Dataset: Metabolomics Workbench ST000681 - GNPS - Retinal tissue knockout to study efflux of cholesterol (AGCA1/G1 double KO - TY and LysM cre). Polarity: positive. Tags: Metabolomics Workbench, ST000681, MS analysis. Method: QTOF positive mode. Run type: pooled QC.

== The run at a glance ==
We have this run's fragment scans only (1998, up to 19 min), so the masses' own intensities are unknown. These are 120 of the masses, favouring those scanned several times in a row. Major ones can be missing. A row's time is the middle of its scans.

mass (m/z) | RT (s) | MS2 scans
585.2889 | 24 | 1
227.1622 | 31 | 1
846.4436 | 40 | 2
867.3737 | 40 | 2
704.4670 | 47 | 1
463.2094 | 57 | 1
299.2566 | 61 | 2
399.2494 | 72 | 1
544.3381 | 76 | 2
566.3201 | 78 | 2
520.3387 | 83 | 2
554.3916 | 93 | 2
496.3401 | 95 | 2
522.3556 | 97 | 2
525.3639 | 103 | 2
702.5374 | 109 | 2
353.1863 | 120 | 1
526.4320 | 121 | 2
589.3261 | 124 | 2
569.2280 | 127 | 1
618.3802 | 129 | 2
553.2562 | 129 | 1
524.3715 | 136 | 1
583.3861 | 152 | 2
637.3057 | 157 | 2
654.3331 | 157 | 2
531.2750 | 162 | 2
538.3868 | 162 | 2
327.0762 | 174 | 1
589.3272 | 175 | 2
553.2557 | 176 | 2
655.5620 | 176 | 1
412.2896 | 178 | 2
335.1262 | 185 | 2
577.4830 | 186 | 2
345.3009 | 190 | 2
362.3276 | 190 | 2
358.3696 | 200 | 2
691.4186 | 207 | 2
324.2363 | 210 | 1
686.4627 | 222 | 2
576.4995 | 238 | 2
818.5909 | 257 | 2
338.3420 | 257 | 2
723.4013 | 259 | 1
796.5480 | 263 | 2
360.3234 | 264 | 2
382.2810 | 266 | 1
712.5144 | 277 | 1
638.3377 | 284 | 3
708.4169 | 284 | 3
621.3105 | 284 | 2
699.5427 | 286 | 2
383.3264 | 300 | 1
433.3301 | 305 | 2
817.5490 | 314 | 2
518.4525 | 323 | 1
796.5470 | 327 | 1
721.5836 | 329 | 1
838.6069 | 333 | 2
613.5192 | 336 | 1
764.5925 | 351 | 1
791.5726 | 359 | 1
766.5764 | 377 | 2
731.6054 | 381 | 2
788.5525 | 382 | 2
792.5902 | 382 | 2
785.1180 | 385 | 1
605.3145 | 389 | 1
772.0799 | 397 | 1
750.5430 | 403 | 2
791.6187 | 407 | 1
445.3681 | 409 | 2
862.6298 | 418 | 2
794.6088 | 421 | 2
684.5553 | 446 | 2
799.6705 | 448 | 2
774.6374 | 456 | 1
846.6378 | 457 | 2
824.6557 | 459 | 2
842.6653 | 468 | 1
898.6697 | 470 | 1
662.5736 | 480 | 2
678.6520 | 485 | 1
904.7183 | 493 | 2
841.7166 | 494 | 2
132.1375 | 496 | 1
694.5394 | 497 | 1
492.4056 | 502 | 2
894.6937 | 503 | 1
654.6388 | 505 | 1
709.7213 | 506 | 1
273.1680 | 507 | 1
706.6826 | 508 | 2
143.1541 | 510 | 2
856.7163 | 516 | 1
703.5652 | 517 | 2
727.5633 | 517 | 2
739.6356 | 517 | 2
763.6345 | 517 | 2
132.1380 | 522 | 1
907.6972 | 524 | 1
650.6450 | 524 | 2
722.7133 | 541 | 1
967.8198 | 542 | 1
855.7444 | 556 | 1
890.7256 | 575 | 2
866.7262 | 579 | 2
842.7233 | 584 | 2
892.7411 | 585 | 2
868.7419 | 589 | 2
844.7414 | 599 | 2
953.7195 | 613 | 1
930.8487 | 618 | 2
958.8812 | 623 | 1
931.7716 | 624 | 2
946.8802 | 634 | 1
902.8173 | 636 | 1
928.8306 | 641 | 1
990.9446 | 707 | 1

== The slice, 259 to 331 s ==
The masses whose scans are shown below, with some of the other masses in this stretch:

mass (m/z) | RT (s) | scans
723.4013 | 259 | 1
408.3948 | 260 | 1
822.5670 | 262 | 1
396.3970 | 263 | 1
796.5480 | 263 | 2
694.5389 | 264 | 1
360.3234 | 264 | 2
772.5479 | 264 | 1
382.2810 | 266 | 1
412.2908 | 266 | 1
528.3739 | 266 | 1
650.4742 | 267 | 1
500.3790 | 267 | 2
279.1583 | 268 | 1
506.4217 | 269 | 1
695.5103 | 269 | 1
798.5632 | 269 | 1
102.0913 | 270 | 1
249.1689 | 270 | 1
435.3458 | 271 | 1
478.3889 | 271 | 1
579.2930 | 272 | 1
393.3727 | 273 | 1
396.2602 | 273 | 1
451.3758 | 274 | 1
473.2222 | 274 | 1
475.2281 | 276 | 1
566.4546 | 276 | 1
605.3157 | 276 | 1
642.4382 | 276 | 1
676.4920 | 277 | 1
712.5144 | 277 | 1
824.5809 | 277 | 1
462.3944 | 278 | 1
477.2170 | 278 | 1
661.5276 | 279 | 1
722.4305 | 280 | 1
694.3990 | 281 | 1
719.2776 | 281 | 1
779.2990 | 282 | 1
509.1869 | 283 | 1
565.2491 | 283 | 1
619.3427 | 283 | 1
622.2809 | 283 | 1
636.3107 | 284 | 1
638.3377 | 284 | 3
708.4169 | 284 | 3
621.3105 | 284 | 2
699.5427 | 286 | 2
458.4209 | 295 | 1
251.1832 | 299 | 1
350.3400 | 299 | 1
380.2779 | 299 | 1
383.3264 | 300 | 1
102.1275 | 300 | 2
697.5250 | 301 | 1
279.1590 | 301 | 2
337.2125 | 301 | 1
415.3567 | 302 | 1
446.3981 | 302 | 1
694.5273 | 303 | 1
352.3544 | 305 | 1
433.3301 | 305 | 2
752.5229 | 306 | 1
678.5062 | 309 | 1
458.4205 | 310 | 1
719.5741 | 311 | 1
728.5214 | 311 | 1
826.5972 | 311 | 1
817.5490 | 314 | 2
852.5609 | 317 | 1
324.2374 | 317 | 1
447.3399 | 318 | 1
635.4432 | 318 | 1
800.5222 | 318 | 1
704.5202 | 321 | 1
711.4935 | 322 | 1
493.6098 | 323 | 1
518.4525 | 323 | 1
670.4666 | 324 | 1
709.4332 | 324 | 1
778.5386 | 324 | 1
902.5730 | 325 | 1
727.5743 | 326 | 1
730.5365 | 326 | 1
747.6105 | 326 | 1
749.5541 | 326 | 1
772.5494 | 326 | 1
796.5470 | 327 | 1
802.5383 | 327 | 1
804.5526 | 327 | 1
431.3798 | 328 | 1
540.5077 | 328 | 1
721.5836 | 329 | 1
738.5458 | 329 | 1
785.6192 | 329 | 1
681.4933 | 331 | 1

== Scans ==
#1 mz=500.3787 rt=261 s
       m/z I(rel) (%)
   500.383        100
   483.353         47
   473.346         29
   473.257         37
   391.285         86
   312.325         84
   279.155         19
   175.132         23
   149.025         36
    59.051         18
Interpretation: Mass differences fit NH3 to 483.353.

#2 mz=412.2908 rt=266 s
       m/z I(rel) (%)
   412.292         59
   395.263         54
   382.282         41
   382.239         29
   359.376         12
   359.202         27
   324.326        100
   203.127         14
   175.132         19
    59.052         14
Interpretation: Mass differences fit NH3 to 395.263.

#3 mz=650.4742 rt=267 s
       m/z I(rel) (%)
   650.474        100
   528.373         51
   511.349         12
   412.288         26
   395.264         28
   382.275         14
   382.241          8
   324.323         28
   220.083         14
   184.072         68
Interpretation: Level 3: PC 26:0 | C34H68NO8P | [M+H]+. Sum composition; the individual chains are not resolved.
Peak assignments: 650.474 precursor; 184.072 C5H15NO4P+

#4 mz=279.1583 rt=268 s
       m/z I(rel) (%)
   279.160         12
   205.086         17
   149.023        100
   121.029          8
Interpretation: Tentatively Dibutyl phthalate, CCCCOC(=O)c1ccccc1C(=O)OCCCC or a related isomer (C16H22O4, [M+H]+).
Peak assignments: 279.160 precursor; 205.086 C12H13O3+ loss of C4H10O; 149.023 C8H5O3+; 121.029 C7H5O2+
Ranked candidates for C16H22O4 [M+H]+: Dibutyl phthalate, CCCCOC(=O)c1ccccc1C(=O)OCCCC (41%); Octyl hydrogen phthalate, CCCCCCCCOC(=O)c1ccccc1C(=O)O (10%); Butyl isobutyl phthalate, CCCCOC(=O)c1ccccc1C(=O)OCC(C)C (7%); Diisobutyl phthalate, CC(C)COC(=O)c1ccccc1C(=O)OCC(C)C (7%); other (35%)

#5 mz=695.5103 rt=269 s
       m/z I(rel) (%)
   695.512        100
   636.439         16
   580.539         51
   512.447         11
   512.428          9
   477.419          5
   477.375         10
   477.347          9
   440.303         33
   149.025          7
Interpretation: Tentative composition C37H73N2NaO6P+.
Peak assignments: 695.512 precursor; 636.439 C34H64NNaO6P+ loss of C3H9N

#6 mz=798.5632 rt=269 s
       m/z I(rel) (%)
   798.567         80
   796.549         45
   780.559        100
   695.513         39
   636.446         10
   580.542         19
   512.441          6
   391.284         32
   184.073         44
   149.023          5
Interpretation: Tentative composition C44H81NO9P+. This scan alone may not settle the call.

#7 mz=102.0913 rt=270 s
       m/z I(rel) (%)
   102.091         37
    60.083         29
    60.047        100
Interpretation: Tentative composition C5H12NO+. Much of the strong signal is not assigned to this ion.

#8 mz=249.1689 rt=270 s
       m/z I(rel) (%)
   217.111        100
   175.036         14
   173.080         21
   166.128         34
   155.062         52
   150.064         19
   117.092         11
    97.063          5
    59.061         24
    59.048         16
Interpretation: By mass alone: 117.092 C6H13O2+, 59.061 C2H7N2+, 59.048 C3H7O+.

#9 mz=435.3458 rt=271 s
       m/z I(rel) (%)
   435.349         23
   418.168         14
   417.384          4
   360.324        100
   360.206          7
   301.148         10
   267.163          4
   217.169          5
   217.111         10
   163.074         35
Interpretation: Tentative formulas, best first: C27H47O4+, score 0.72. Top candidate: [M+H]+ of C27H46O4.

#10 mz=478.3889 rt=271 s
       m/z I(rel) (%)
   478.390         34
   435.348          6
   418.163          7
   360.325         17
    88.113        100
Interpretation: Tentative formulas, best first: C29H52NO4+, score 0.70. Top candidate: [M+H]+ of C29H51NO4. Under C29H52NO4+: assigned ions: 435.348 C27H47O4+, 360.325 C24H42NO+, 88.113 C5H14N+.

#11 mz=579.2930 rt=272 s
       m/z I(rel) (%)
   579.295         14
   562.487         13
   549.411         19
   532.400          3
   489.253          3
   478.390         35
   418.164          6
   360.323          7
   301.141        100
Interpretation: Tentative composition C32H44NaO8+. This scan alone may not settle the call.
Peak assignments: 579.295 precursor; 301.141 C16H22NaO4+

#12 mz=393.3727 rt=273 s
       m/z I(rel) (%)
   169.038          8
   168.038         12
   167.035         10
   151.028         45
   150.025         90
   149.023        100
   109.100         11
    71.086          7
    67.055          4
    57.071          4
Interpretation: The ion is C26H49O2+. This ion alone may not settle the call. Much of the strong signal is not assigned to this ion.

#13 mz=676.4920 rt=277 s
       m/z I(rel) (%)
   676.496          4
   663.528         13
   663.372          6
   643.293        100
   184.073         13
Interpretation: Tentative composition C36H71NO8P+. Much of the strong signal is not assigned to this ion.

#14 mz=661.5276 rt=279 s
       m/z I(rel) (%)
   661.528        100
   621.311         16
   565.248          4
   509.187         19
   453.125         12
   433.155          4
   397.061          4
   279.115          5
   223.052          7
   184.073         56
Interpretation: sphingomyelin; SM 31:1;O2; C36H73N2O6P; [M+H]+. Only the total of carbons and double bonds is known.
Peak assignments: 661.528 precursor; 184.073 C5H15NO4P+

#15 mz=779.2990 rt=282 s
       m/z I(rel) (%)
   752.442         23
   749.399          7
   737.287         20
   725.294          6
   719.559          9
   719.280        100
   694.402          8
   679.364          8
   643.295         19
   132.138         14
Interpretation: Mass differences fit C2H2O to 737.287. By mass alone: 132.138 C7H18NO+.

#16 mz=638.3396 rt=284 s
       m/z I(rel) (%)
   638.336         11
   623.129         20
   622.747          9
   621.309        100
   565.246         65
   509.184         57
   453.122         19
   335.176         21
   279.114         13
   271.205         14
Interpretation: Tentative composition C33H54NO7P2+.
Peak assignments: 638.336 precursor; 621.309 C33H51O7P2+ loss of NH3; 565.246 C29H43O7P2+ loss of C4H11N; 509.184 C25H35O7P2+; 453.122 C21H27O7P2+; 279.114 C15H20O3P+; 271.205 C19H27O+
Ranked candidates for C33H50O7P2 [M+NH4]+: CC(C)(C)c1ccc(OP2OCC3(CO2)COP(=O)(Oc2ccc(C(C)(C)C)cc2C(C)(C)C)OC3)c(C(C)(C)C)c1 (39%); other (61%)

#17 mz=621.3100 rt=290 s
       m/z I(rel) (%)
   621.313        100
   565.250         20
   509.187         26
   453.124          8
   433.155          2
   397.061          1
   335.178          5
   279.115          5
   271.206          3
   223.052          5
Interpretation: Ion C33H51O7P2+, likely [M+H]+ of C33H50O7P2; structure open. Class: Benzene and substituted derivatives.
Peak assignments: 621.313 precursor; 565.250 C29H43O7P2+ loss of C4H8; 509.187 C25H35O7P2+; 453.124 C21H27O7P2+; 433.155 C19H31O7P2+; 397.061 C17H19O7P2+; 271.206 C19H27O+; 223.052 C11H12O3P+

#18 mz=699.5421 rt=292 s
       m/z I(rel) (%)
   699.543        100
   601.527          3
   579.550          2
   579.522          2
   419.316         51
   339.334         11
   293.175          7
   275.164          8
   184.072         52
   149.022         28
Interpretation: Fragments are those of a sphingomyelin. Mass fits SM 34:3;O2, C39H75N2O6P, as [M+H]+.
Peak assignments: 699.543 precursor; 339.334 C21H43N2O+; 275.164 C17H23O3+; 184.072 C5H15NO4P+; 149.022 C8H5O3+

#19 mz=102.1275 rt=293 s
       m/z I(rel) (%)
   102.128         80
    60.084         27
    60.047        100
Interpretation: Tentative composition C6H16N+. Much of the strong signal is not assigned to this ion.

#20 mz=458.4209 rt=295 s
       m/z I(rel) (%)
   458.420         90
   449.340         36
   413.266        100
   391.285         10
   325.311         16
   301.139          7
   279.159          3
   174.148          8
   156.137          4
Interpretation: The ion is C27H56NO4+. This scan alone may not settle the call. Much of the strong signal is not assigned to this ion.

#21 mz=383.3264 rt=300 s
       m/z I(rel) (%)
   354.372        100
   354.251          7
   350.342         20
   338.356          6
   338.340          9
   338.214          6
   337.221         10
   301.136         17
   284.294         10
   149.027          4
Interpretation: Tentative composition C25H44NaO+. May be an in-source fragment. Much of the strong signal is not assigned to this ion.

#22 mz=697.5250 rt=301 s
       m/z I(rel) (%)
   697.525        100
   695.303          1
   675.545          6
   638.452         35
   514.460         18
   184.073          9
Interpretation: [M+Na]+ of SM 32:1;O2, C37H75N2O6P.
Peak assignments: 697.525 precursor; 638.452 C34H66NNaO6P+ loss of C3H9N

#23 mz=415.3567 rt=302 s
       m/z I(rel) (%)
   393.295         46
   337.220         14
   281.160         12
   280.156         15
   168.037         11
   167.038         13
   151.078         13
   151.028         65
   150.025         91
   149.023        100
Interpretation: Not annotated.

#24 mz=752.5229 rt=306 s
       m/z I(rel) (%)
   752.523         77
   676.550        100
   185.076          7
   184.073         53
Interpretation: PC 34:5, C42H74NO8P, [M+H]+; phosphatidylcholine by its class-specific fragments.
Peak assignments: 752.523 precursor; 184.073 C5H15NO4P+

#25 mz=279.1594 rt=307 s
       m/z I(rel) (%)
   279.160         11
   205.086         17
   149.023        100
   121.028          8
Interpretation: Ion C16H23O4+, likely [M+H]+ of C16H22O4; structure open.
Peak assignments: 279.160 precursor; 205.086 C12H13O3+ loss of C4H10O; 149.023 C8H5O3+; 121.028 C7H5O2+
Ranked candidates for C16H22O4 [M+H]+: Octyl hydrogen phthalate, CCCCCCCCOC(=O)c1ccccc1C(=O)O (44%); Dibutyl phthalate, CCCCOC(=O)c1ccccc1C(=O)OCCCC (11%); Diisobutyl phthalate, CC(C)COC(=O)c1ccccc1C(=O)OCC(C)C (4%); Butyl isobutyl phthalate, CCCCOC(=O)c1ccccc1C(=O)OCC(C)C (3%); other (38%)

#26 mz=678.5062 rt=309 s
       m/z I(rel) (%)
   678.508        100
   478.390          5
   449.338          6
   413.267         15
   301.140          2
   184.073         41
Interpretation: [M+H]+ of PC 28:0, C36H72NO8P (rule-based lipid annotation).
Peak assignments: 678.508 precursor; 449.338 C24H50O5P+; 413.267 C19H42O7P+; 301.140 C11H26O7P+; 184.073 C5H15NO4P+

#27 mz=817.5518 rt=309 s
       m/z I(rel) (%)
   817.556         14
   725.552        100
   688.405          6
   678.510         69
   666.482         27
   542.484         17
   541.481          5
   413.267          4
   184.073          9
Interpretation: Tentative composition C48H73N4O7+. This scan alone may not settle the call.
Peak assignments: 817.556 precursor; 678.510 C43H68NO5+

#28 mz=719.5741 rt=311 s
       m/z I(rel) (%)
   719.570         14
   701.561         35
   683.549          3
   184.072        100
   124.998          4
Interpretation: Ion C39H80N2O7P+, likely [M+H]+ of C39H79N2O7P; structure open.
Peak assignments: 719.570 precursor; 701.561 C39H78N2O6P+ loss of H2O; 184.072 C5H15NO4P+

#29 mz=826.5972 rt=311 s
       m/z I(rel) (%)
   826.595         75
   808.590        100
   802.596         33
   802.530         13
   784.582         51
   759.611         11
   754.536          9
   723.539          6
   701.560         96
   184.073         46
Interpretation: Tentative composition C46H85NO9P+.
Peak assignments: 826.595 precursor; 808.590 C46H83NO8P+ loss of H2O; 784.582 C44H83NO8P+ loss of C2H2O; 754.536 C42H77NO8P+ loss of C4H8O; 184.073 C5H15NO4P+

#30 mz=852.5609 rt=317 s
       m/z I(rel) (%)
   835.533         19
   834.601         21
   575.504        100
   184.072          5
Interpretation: Ion C43H83NO13P+, likely [M+NH4]+ of C43H79O13P; structure open.
Peak assignments: 835.533 C43H80O13P+ loss of NH3; 575.504 C37H67O4+; 184.072 C5H15NO4P+

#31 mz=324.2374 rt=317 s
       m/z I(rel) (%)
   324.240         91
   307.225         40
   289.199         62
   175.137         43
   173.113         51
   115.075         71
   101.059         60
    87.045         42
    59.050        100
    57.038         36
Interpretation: Mass differences fit H2O + NH3 to 289.199. By mass alone: 87.045 C4H7O2+, 59.050 C3H7O+. Tentative formulas, best first: C15H34NO6+, score 0.31.

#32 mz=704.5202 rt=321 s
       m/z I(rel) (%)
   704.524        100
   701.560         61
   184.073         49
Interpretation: Lipid: PC 30:1 (C38H74NO8P, [M+H]+). Sum composition; the individual chains are not resolved.
Peak assignments: 704.524 precursor; 184.073 C5H15NO4P+

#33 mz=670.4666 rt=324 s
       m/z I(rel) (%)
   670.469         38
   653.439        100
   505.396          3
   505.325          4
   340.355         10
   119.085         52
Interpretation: Ion C40H64NO7+, likely [M+NH4]+ of C40H60O7; structure open.
Peak assignments: 670.469 precursor; 653.439 C40H61O7+ loss of NH3; 340.355 C22H46NO+; 119.085 C9H11+

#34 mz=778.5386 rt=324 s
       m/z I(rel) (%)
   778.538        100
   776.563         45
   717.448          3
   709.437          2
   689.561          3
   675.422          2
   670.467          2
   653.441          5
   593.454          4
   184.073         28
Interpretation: Fragments are those of a phosphatidylcholine. Mass fits PC 36:6, C44H76NO8P, as [M+H]+.
Peak assignments: 778.538 precursor; 653.441 C36H64NO7P+•; 184.073 C5H15NO4P+

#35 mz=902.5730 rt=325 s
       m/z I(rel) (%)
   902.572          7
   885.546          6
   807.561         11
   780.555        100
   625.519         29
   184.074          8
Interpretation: Tentative composition C47H85NO13P+. This scan alone may not settle the call.
Peak assignments: 902.572 precursor; 885.546 C47H82O13P+ loss of NH3; 780.555 C44H79NO8P+; 184.074 C5H15NO4P+

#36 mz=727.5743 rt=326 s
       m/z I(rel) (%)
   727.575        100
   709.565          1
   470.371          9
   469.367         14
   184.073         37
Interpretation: Lipid: SM 36:3;O2 (C41H79N2O6P, [M+H]+).
Peak assignments: 727.575 precursor; 184.073 C5H15NO4P+

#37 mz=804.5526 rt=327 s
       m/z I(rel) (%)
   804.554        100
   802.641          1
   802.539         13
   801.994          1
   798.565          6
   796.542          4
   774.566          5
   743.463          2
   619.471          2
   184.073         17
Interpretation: phosphatidylcholine; PC 38:7; C46H78NO8P; [M+H]+.
Peak assignments: 804.554 precursor; 184.073 C5H15NO4P+

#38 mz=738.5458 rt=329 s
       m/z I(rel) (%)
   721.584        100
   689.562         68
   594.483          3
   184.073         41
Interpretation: Tentative composition C42H77NO7P+.

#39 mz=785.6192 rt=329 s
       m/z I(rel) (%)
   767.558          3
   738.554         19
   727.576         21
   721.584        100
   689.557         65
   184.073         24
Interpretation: Probably PC O-36:4, C44H82NO7P, as [M+NH4]+.
Peak assignments: 738.554 C43H79O7P+•; 727.576 C41H80N2O6P+ loss of C3H6O; 689.557 C38H78N2O6P+ loss of C6H8O; 184.073 C5H15NO4P+

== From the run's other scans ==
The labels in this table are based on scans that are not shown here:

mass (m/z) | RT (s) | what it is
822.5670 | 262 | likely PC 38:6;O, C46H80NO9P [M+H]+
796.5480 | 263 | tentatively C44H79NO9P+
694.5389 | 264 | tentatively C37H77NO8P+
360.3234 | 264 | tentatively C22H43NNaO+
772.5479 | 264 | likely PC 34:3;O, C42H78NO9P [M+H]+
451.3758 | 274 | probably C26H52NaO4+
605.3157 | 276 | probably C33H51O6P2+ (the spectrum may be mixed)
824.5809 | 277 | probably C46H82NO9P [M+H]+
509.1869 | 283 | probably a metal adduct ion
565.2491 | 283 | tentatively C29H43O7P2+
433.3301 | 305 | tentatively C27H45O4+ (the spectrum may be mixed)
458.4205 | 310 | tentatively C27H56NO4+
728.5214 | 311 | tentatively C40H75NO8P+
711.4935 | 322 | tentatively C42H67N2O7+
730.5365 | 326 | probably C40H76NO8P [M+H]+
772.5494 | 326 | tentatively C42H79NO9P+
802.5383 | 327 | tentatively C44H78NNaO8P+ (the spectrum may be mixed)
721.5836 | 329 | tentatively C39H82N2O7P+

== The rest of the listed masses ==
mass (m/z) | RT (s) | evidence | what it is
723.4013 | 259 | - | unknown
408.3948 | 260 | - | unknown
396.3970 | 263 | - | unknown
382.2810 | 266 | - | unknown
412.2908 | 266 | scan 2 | unknown
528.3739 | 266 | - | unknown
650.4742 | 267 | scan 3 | PC 26:0, C34H68NO8P [M+H]+
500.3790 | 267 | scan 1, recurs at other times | unknown (perhaps background, or a peak's tail)
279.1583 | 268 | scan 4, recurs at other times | tentatively Dibutyl phthalate or an isomer, C16H22O4 [M+H]+, usually a lab contaminant (perhaps background, or a peak's tail)
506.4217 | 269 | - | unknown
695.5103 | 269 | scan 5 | tentatively C37H73N2NaO6P+
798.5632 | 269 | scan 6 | tentatively C44H81NO9P+
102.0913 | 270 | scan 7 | tentatively C5H12NO+ (the spectrum may be mixed)
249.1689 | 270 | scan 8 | unknown
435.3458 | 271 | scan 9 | unknown
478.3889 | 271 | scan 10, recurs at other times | unknown (perhaps background, or a peak's tail)
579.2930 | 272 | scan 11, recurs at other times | tentatively C32H44NaO8+ (perhaps background, or a peak's tail)
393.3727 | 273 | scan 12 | probably C26H49O2+ (the spectrum may be mixed)
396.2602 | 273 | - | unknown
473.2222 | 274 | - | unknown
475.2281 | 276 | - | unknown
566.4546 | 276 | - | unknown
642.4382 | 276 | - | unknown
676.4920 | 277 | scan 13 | tentatively C36H71NO8P+ (the spectrum may be mixed)
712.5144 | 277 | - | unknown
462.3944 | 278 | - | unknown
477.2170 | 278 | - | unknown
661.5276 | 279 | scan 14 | SM 31:1;O2, C36H73N2O6P [M+H]+
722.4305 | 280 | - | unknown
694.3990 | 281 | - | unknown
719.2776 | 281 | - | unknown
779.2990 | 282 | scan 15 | unknown
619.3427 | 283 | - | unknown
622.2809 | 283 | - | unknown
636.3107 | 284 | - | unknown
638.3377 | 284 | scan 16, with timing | probably [M+NH4]+ of the molecule that gives 621.3105 (C33H50O7P2)
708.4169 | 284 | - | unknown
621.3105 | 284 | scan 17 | probably C33H50O7P2 [M+H]+
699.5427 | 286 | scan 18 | SM 34:3;O2, C39H75N2O6P [M+H]+
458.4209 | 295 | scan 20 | probably C27H56NO4+ (the spectrum may be mixed)
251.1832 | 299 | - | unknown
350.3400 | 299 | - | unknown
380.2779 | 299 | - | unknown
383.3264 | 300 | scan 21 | tentatively C25H44NaO+ (the spectrum may be mixed)
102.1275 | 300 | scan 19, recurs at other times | tentatively C6H16N+ (the spectrum may be mixed) (perhaps background, or a peak's tail)
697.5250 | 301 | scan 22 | SM 32:1;O2, C37H75N2O6P [M+Na]+
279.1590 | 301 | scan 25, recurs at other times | probably C16H22O4 [M+H]+ (perhaps background, or a peak's tail)
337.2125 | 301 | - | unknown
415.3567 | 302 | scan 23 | unknown
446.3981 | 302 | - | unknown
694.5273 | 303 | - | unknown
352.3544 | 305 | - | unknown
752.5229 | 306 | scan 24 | PC 34:5, C42H74NO8P [M+H]+
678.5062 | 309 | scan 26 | PC 28:0, C36H72NO8P [M+H]+
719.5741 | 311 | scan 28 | probably C39H79N2O7P [M+H]+
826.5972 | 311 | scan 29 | tentatively C46H85NO9P+
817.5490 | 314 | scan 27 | tentatively C48H73N4O7+
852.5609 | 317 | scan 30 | probably C43H79O13P [M+NH4]+
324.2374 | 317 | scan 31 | unknown
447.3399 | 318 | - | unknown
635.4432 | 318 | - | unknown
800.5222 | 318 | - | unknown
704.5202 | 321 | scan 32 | PC 30:1, C38H74NO8P [M+H]+
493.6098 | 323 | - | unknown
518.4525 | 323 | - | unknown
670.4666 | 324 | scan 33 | probably C40H60O7 [M+NH4]+
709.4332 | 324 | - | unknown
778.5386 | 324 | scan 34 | PC 36:6, C44H76NO8P [M+H]+
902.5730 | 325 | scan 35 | tentatively C47H85NO13P+
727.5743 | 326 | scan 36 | SM 36:3;O2, C41H79N2O6P [M+H]+
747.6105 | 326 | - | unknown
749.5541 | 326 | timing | probably [M+Na]+ of the molecule that gives 727.5743 (SM 36:3;O2)
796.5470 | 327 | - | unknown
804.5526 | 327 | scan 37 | PC 38:7, C46H78NO8P [M+H]+
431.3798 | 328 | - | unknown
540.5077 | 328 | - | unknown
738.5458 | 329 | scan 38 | tentatively C42H77NO7P+
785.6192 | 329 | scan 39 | likely PC O-36:4, C44H82NO7P [M+NH4]+
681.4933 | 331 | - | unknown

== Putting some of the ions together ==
- At 284 s, 2 masses probably come from one molecule, C33H50O7P2: 621.3105 [M+H]+ and 638.3377 [M+NH4]+.
- At 326 s, 2 masses probably come from one molecule, SM 36:3;O2 (C41H79N2O6P): 727.5743 [M+H]+ and 749.5541 [M+Na]+.